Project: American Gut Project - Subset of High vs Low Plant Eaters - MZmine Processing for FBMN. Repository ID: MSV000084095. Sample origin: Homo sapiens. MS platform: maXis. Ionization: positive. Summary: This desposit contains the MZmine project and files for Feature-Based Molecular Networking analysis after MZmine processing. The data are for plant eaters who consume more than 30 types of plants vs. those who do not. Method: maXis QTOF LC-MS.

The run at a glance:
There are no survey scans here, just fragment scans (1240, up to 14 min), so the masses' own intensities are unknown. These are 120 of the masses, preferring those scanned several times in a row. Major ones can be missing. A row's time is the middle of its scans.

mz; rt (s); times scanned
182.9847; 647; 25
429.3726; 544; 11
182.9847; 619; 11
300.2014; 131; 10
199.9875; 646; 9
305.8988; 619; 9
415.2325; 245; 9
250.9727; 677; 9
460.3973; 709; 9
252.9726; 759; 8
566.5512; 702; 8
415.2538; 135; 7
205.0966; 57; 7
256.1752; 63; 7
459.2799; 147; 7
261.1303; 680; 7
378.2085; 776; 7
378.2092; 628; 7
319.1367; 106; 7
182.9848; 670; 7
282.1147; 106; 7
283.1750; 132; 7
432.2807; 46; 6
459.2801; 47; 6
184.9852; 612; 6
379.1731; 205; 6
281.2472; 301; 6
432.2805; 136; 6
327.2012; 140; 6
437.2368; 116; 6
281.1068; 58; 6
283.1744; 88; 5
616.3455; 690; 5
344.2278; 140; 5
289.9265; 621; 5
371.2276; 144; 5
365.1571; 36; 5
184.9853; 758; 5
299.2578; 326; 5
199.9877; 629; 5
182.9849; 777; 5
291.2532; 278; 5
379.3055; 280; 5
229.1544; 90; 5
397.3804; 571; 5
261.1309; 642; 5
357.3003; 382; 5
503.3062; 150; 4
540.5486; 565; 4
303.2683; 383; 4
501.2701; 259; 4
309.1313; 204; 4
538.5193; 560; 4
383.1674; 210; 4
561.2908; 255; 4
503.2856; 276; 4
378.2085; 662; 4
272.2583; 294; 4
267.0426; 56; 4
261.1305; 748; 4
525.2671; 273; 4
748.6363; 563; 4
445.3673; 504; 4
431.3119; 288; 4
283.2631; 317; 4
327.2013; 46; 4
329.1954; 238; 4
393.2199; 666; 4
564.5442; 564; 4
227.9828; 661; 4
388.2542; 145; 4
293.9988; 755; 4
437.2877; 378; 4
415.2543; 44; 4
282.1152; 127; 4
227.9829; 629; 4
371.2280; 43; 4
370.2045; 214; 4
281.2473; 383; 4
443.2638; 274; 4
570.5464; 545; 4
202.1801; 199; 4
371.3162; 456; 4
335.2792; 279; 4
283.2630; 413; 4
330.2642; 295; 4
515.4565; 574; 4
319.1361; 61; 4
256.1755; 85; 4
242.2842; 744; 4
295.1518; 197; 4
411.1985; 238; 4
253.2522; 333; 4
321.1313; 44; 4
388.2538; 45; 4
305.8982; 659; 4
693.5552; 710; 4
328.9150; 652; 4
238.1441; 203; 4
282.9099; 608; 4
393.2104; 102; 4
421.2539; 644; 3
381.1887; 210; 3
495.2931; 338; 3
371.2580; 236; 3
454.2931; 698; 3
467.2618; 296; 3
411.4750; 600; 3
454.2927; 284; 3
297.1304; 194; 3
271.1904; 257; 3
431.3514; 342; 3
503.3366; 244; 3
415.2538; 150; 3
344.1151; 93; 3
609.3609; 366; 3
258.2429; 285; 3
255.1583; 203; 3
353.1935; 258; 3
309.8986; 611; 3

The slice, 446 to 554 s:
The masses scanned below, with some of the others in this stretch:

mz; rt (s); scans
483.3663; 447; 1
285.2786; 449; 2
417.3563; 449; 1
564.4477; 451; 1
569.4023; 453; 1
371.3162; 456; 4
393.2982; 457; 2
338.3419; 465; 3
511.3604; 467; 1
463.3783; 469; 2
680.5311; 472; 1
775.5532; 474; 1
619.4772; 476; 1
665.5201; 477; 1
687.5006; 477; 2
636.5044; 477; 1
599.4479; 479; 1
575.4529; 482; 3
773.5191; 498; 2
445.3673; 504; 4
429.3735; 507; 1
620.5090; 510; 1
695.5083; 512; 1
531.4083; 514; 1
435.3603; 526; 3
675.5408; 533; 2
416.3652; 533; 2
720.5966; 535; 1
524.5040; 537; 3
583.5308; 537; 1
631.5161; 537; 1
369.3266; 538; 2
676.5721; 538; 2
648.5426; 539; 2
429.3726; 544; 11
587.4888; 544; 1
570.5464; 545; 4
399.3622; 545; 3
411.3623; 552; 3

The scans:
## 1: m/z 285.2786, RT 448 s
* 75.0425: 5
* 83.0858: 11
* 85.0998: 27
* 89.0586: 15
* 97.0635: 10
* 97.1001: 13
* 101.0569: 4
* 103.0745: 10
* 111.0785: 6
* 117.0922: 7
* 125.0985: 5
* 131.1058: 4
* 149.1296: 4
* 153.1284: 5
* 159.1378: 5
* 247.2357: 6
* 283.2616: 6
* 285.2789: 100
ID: Composition C18H37O2+; not identified further. Estimated probability 0.99. Class: Fatty Acyls.
Assigned peaks: 285.2789 C18H37O2+ precursor; 159.1378 C9H19O2+ (loss of C9H18); 131.1058 C7H15O2+ (loss of C11H22); 103.0745 C5H11O2+ (loss of C13H26); 97.1001 C7H13+ (loss of C11H24O2); 97.0635 C6H9O+; 85.0998 C6H13+; 83.0858 C6H11+

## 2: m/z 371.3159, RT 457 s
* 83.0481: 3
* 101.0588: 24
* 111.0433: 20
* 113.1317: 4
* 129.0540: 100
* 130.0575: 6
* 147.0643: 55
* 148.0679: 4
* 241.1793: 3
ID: [M+H]+ of Di(2-ethylhexyl) adipate (C22H42O4); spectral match. CCCCC(CC)COC(=O)CCCCC(=O)OCC(CC)CCCC. (Lipids and lipid-like molecules > Fatty Acyls).
Assigned peaks: 241.1793 C14H25O3+ (*C(=O)CCCCC(=O)OCC(CC)CCCC); 147.0643 C6H11O4+; 129.0540 C6H9O3+; 111.0433 C6H7O2+; 101.0588 C5H9O2+

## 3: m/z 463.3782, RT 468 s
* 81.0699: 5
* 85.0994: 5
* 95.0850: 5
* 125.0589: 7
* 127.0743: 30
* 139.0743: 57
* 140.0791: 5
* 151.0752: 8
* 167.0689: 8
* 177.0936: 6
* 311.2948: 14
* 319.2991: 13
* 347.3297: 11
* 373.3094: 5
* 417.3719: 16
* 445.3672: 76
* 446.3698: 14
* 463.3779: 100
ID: Likely formula C29H50O4 ([M+H]+, ion C29H51O4+).

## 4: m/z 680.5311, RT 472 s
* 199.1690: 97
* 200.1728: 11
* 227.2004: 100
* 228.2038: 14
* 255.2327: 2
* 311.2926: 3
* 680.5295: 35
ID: Likely formula C36H70O10 ([M+NH4]+, ion C36H74NO10+).

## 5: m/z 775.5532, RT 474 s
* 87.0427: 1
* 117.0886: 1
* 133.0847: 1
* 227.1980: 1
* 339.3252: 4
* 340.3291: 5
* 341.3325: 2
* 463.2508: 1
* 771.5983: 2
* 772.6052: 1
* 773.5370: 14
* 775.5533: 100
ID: Likely formula C40H80O12 ([M+Na]+, ion C40H80NaO12+).

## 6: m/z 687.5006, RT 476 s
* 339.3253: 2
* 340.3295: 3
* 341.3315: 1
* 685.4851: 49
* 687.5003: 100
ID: Likely formula C36H72O10 ([M+Na]+, ion C36H72NaO10+).

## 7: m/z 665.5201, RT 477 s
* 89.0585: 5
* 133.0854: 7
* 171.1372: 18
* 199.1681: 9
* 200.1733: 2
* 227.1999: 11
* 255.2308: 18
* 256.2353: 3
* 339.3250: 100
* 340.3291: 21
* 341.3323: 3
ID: Elutes with scan 6, and together they fit one molecule, C36H72O10, as [M+Na]+ there and [M+H]+ here. The ion is then C36H73O10+.

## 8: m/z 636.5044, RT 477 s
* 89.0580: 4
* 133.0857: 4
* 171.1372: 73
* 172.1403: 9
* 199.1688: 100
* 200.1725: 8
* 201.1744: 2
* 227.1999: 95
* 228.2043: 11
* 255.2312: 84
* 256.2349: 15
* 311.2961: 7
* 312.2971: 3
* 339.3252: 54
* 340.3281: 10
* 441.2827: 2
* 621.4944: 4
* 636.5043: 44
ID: Likely formula C34H66O9 ([M+NH4]+, ion C34H70NO9+). Estimated probability 0.94.
Ranked candidates for C34H66O9 [M+NH4]+: 0.20 CCCCCCCCCCCCCC(=O)OCCOCCOCCOCCOCCOCCOC(=O)CCCCCCC (in silico); 0.03 CCCCCCCCCCCC(=O)OCCOCCOCCOCCOCCOCCOC(=O)CCCCCCCCC; 0.77 other
Assigned peaks: 636.5043 C34H70NO9+ precursor; 255.2312 C16H31O2+; 227.1999 C14H27O2+; 199.1688 C12H23O2+; 171.1372 C10H19O2+

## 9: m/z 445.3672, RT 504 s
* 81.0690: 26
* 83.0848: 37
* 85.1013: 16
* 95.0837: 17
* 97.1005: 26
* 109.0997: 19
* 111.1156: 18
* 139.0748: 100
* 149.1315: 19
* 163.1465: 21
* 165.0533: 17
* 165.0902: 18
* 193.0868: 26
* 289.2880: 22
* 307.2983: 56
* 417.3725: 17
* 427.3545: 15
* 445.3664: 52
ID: Composition C29H49O3+; not identified further. Estimated probability 0.94.
Assigned peaks: 445.3664 C29H49O3+ precursor; 427.3545 C29H47O2+ (loss of H2O); 307.2983 C21H39O+ (loss of C8H10O2); 289.2880 C21H37+ (loss of C8H12O3); 165.0902 C10H13O2+; 165.0533 C9H9O3+; 163.1465 C12H19+; 149.1315 C11H17+; 139.0748 C8H11O2+; 111.1156 C8H15+; 109.0997 C8H13+; 97.1005 C7H13+; 85.1013 C6H13+; 83.0848 C6H11+; 81.0690 C6H9+

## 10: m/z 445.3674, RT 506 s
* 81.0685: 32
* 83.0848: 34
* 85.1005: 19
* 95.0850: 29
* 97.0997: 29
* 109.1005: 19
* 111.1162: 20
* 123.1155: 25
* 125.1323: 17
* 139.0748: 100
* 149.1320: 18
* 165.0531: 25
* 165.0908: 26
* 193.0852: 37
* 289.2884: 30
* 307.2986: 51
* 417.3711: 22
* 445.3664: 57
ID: Composition C29H49O3+; not identified further. Estimated probability 0.94.
Assigned peaks: 445.3664 C29H49O3+ precursor; 417.3711 C28H49O2+ (loss of CO); 307.2986 C21H39O+ (loss of C8H10O2); 193.0852 C11H13O3+; 165.0908 C10H13O2+; 165.0531 C9H9O3+; 149.1320 C11H17+; 139.0748 C8H11O2+; 125.1323 C9H17+; 123.1155 C9H15+; 111.1162 C8H15+; 109.1005 C8H13+; 97.0997 C7H13+; 95.0850 C7H11+; 85.1005 C6H13+; 83.0848 C6H11+; 81.0685 C6H9+

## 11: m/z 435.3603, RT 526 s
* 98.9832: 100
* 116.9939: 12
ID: Likely formula C24H51O4P ([M+H]+, ion C24H52O4P+). Estimated probability 0.92. Class: Organic phosphoric acids and derivatives.
Assigned peaks: 98.9832 H4O4P+

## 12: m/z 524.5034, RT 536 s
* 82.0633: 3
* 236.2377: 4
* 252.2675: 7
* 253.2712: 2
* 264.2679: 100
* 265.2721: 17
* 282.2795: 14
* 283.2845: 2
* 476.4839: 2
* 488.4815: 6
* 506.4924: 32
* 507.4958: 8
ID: Tentatively the lipid Cer 33:1;O2 (C33H65NO3, [M+H]+). Estimated probability 0.64.
Assigned peaks: 264.2679 C18H34N+; 252.2675 C17H34N+

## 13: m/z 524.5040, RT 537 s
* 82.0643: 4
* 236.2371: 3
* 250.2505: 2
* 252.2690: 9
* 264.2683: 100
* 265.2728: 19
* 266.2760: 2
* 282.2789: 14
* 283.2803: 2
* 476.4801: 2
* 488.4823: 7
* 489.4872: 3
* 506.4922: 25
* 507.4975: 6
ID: Cer 18:1;O2/15:0, C33H65NO3, [M+H]+; ceramide by its class-specific fragments. Double-bond positions are not determined.

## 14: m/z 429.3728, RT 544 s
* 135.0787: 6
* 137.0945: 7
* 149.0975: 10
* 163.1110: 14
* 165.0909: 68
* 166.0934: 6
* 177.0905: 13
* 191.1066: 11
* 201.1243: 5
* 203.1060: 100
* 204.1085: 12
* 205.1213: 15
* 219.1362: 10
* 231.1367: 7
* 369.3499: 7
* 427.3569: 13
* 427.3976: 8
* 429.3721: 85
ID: Composition C29H49O2+; not identified further. A better scan would help confirm this. Estimated probability 0.94.
Assigned peaks: 429.3721 C29H49O2+ precursor; 369.3499 C27H45+ (loss of C2H4O2); 231.1367 C15H19O2+ (loss of C14H30); 219.1362 C14H19O2+; 205.1213 C13H17O2+; 203.1060 C13H15O2+; 177.0905 C11H13O2+; 165.0909 C10H13O2+; 163.1110 C11H15O+; 137.0945 C9H13O+; 135.0787 C9H11O+

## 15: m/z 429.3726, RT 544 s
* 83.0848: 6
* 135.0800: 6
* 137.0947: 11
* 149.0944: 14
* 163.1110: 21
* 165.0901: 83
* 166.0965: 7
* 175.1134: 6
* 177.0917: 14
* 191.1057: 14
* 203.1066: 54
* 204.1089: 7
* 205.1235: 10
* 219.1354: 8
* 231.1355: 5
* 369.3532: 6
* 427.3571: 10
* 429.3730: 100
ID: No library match. No formula scored well. Small ions: 165.0901 C10H13O2+, 163.1110 C11H15O+, 135.0800 C9H11O+, 83.0848 C6H11+.

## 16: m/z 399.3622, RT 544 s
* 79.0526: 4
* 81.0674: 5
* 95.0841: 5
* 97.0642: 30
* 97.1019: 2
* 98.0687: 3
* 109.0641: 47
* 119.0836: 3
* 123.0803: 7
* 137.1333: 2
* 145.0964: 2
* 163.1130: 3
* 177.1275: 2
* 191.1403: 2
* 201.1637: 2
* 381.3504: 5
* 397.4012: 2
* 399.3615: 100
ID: Likely formula C28H46O ([M+H]+, ion C28H47O+). Estimated probability 0.74. Class: Steroids and steroid derivatives. A better scan would help confirm this.
Ranked candidates for C28H46O [M+H]+: 0.28 CCC(C)CCCC(C)C1CCC2C3CCC4=CC(=O)CCC4(C)C3CCC12C; 0.11 campest-4-en-3-one, CC(C)C(C)CCC(C)C1CCC2C3CCC4=CC(=O)CCC4(C)C3CCC12C; 0.04 CC(C)CCCC(C)C1CCC2C3C(C)CC4=CC(=O)CCC4(C)C3CCC12C; 0.03 CCC(CCCC(C)C)C1CCC2C3CCC4=CC(=O)CCC4(C)C3CCC12C; 0.54 other
Assigned peaks: 381.3504 C28H45+ (loss of H2O); 123.0803 C8H11O+; 109.0641 C7H9O+; 97.0642 C6H9O+; 95.0841 C7H11+

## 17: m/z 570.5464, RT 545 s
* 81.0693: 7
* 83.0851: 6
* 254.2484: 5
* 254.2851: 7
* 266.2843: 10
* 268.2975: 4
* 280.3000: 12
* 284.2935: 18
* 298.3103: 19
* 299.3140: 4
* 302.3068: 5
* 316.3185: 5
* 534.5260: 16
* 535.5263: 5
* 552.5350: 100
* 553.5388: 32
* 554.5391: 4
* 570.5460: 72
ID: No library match. No formula scored well. Small ions: 83.0851 C6H11+, 81.0693 C6H9+.

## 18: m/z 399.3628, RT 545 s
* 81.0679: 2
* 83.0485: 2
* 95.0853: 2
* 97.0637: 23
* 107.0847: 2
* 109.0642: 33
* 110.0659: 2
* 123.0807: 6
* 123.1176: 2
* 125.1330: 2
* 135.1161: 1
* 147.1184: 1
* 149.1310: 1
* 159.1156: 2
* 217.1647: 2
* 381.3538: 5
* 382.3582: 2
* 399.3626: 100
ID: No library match. Candidate ion formulas, none certain: C28H47O+ 0.83. Under C28H47O+: peaks explained: 159.1156 C12H15+, 149.1310 C11H17+, 135.1161 C10H15+, 123.0807 C8H11O+, 109.0642 C7H9O+, 107.0847 C8H11+, 97.0637 C6H9O+, 95.0853 C7H11+, 83.0485 C5H7O+.

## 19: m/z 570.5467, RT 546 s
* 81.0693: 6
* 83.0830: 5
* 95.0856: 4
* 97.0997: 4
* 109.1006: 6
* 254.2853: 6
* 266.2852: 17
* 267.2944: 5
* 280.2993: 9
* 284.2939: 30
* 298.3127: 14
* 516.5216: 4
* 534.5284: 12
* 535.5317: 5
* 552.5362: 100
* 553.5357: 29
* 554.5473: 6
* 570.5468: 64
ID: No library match. No formula scored well. Small ions: 109.1006 C8H13+, 81.0693 C6H9+.

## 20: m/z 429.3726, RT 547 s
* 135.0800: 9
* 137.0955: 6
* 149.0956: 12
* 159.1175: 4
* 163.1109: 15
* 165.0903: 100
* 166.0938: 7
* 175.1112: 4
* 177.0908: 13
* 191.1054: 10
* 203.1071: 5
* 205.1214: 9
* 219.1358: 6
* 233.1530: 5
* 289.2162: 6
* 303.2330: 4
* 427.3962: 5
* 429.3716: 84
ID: Likely formula C29H48O2 ([M+H]+, ion C29H49O2+). Estimated probability 0.72. Class: Prenol lipids.
Assigned peaks: 429.3716 C29H49O2+ precursor; 233.1530 C15H21O2+ (loss of C14H28); 219.1358 C14H19O2+; 205.1214 C13H17O2+; 191.1054 C12H15O2+; 177.0908 C11H13O2+; 175.1112 C12H15O+; 165.0903 C10H13O2+; 163.1109 C11H15O+; 149.0956 C10H13O+; 137.0955 C9H13O+; 135.0800 C9H11O+

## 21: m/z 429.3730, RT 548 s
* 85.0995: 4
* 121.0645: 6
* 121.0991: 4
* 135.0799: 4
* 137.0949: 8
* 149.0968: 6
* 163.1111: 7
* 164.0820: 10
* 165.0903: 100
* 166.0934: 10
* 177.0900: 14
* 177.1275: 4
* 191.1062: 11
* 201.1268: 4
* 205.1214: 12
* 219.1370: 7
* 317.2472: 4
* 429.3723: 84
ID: Ion formula probably C29H49O2+. Estimated probability 0.62.
Assigned peaks: 429.3723 C29H49O2+ precursor; 219.1370 C14H19O2+; 205.1214 C13H17O2+; 201.1268 C14H17O+; 191.1062 C12H15O2+; 177.0900 C11H13O2+; 165.0903 C10H13O2+; 163.1111 C11H15O+; 137.0949 C9H13O+; 121.0645 C8H9O+

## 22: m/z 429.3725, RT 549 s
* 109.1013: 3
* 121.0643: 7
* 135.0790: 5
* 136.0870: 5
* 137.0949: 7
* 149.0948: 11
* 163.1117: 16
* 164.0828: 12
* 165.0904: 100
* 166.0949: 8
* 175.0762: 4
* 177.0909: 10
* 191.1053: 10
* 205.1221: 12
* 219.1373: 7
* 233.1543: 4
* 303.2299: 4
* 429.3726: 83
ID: Likely formula C29H48O2 ([M+H]+, ion C29H49O2+). Estimated probability 0.73. Class: Prenol lipids.
Assigned peaks: 429.3726 C29H49O2+ precursor; 303.2299 C20H31O2+ (loss of C9H18); 219.1373 C14H19O2+; 205.1221 C13H17O2+; 191.1053 C12H15O2+; 177.0909 C11H13O2+; 165.0904 C10H13O2+; 164.0828 C10H12O2+•; 163.1117 C11H15O+; 149.0948 C10H13O+; 137.0949 C9H13O+; 135.0790 C9H11O+; 121.0643 C8H9O+

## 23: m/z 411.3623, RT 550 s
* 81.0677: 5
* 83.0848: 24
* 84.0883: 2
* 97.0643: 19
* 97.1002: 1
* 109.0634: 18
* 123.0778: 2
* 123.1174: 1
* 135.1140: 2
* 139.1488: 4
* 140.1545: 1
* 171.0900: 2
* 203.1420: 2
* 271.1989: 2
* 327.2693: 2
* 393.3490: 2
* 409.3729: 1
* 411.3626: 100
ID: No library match. No formula scored well. Small ions: 97.1002 C7H13+, 97.0643 C6H9O+, 83.0848 C6H11+.

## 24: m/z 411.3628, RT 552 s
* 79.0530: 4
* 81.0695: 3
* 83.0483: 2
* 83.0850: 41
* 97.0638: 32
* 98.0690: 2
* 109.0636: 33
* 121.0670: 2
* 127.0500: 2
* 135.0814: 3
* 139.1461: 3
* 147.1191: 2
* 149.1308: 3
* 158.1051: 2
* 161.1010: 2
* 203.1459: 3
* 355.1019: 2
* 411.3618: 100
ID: Ion formula probably C29H47O+. A better scan would help confirm this. Estimated probability 0.85.
Ranked candidates for C29H46O [M+H]+: 0.11 Stigmasta-4,22-dien-3-one, CCC(C=CC(C)C1CCC2C3CCC4=CC(=O)CCC4(C)C3CCC12C)C(C)C; 0.09 C=C(CCC(C)C1CCC2C3CCC4=CC(=O)CCC4(C)C3CCC12C)C(C)(C)C; 0.04 CC(C)=C(C)CCC(C)C1CCC2C3C(C)CC4=CC(=O)CCC4(C)C3CCC12C; 0.03 C=C(C)C(C)(C)CCC(C)C1CCC2C3CCC4=CC(=O)CCC4(C)C3CCC12C; 0.03 CCC(=CCC(C)C1CCC2C3CCC4=CC(=O)CCC4(C)C3CCC12C)C(C)C; 0.70 other
Assigned peaks: 411.3618 C29H47O+ precursor; 149.1308 C11H17+; 109.0636 C7H9O+; 97.0638 C6H9O+; 83.0850 C6H11+; 83.0483 C5H7O+; 81.0695 C6H9+; 79.0530 C6H7+

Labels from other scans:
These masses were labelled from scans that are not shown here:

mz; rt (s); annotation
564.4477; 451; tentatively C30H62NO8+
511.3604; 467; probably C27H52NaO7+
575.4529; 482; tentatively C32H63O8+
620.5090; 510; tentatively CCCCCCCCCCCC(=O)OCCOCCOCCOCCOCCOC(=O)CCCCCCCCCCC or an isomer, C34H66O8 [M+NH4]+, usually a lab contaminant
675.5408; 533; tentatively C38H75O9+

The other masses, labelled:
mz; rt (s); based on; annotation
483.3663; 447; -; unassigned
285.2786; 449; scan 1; C18H37O2+
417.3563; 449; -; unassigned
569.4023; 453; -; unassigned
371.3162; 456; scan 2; putatively Di(2-ethylhexyl) adipate, C22H42O4 [M+H]+, usually a lab contaminant
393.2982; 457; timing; probably [M+Na]+ of the molecule that gives 371.3162 (putatively Di(2-ethylhexyl) adipate), usually a lab contaminant
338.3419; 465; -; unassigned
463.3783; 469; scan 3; probably C29H50O4 [M+H]+
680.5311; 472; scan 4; probably C36H70O10 [M+NH4]+
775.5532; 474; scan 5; probably C40H80O12 [M+Na]+
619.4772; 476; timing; probably [M+H]+ of the molecule that gives 636.5044 (C34H66O9)
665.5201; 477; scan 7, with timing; probably [M+H]+ of the molecule that gives 687.5006 (C36H72O10)
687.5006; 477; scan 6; probably C36H72O10 [M+Na]+
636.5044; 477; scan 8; probably C34H66O9 [M+NH4]+
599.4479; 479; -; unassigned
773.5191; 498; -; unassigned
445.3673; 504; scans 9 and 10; C29H49O3+
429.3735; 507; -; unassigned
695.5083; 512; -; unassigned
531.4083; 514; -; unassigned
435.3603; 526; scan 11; probably C24H51O4P [M+H]+
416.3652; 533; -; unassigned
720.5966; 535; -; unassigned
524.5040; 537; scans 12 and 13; Cer 18:1;O2/15:0, C33H65NO3 [M+H]+
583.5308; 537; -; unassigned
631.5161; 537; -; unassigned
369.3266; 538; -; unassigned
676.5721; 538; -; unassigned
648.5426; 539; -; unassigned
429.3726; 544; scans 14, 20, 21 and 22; probably C29H48O2 [M+H]+
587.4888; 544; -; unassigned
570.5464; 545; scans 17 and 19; unassigned
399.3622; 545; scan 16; probably C28H46O [M+H]+
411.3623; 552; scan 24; tentatively C29H47O+

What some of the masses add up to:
- At 456 s, 2 masses probably come from one molecule, putatively Di(2-ethylhexyl) adipate (C22H42O4), usually a lab contaminant: 371.3162 [M+H]+ and 393.2982 [M+Na]+.
- At 477 s, 2 masses probably come from one molecule, C36H72O10: 687.5006 [M+Na]+ and 665.5201 [M+H]+.
- At 477 s, 2 masses probably come from one molecule, C34H66O9: 636.5044 [M+NH4]+ and 619.4772 [M+H]+.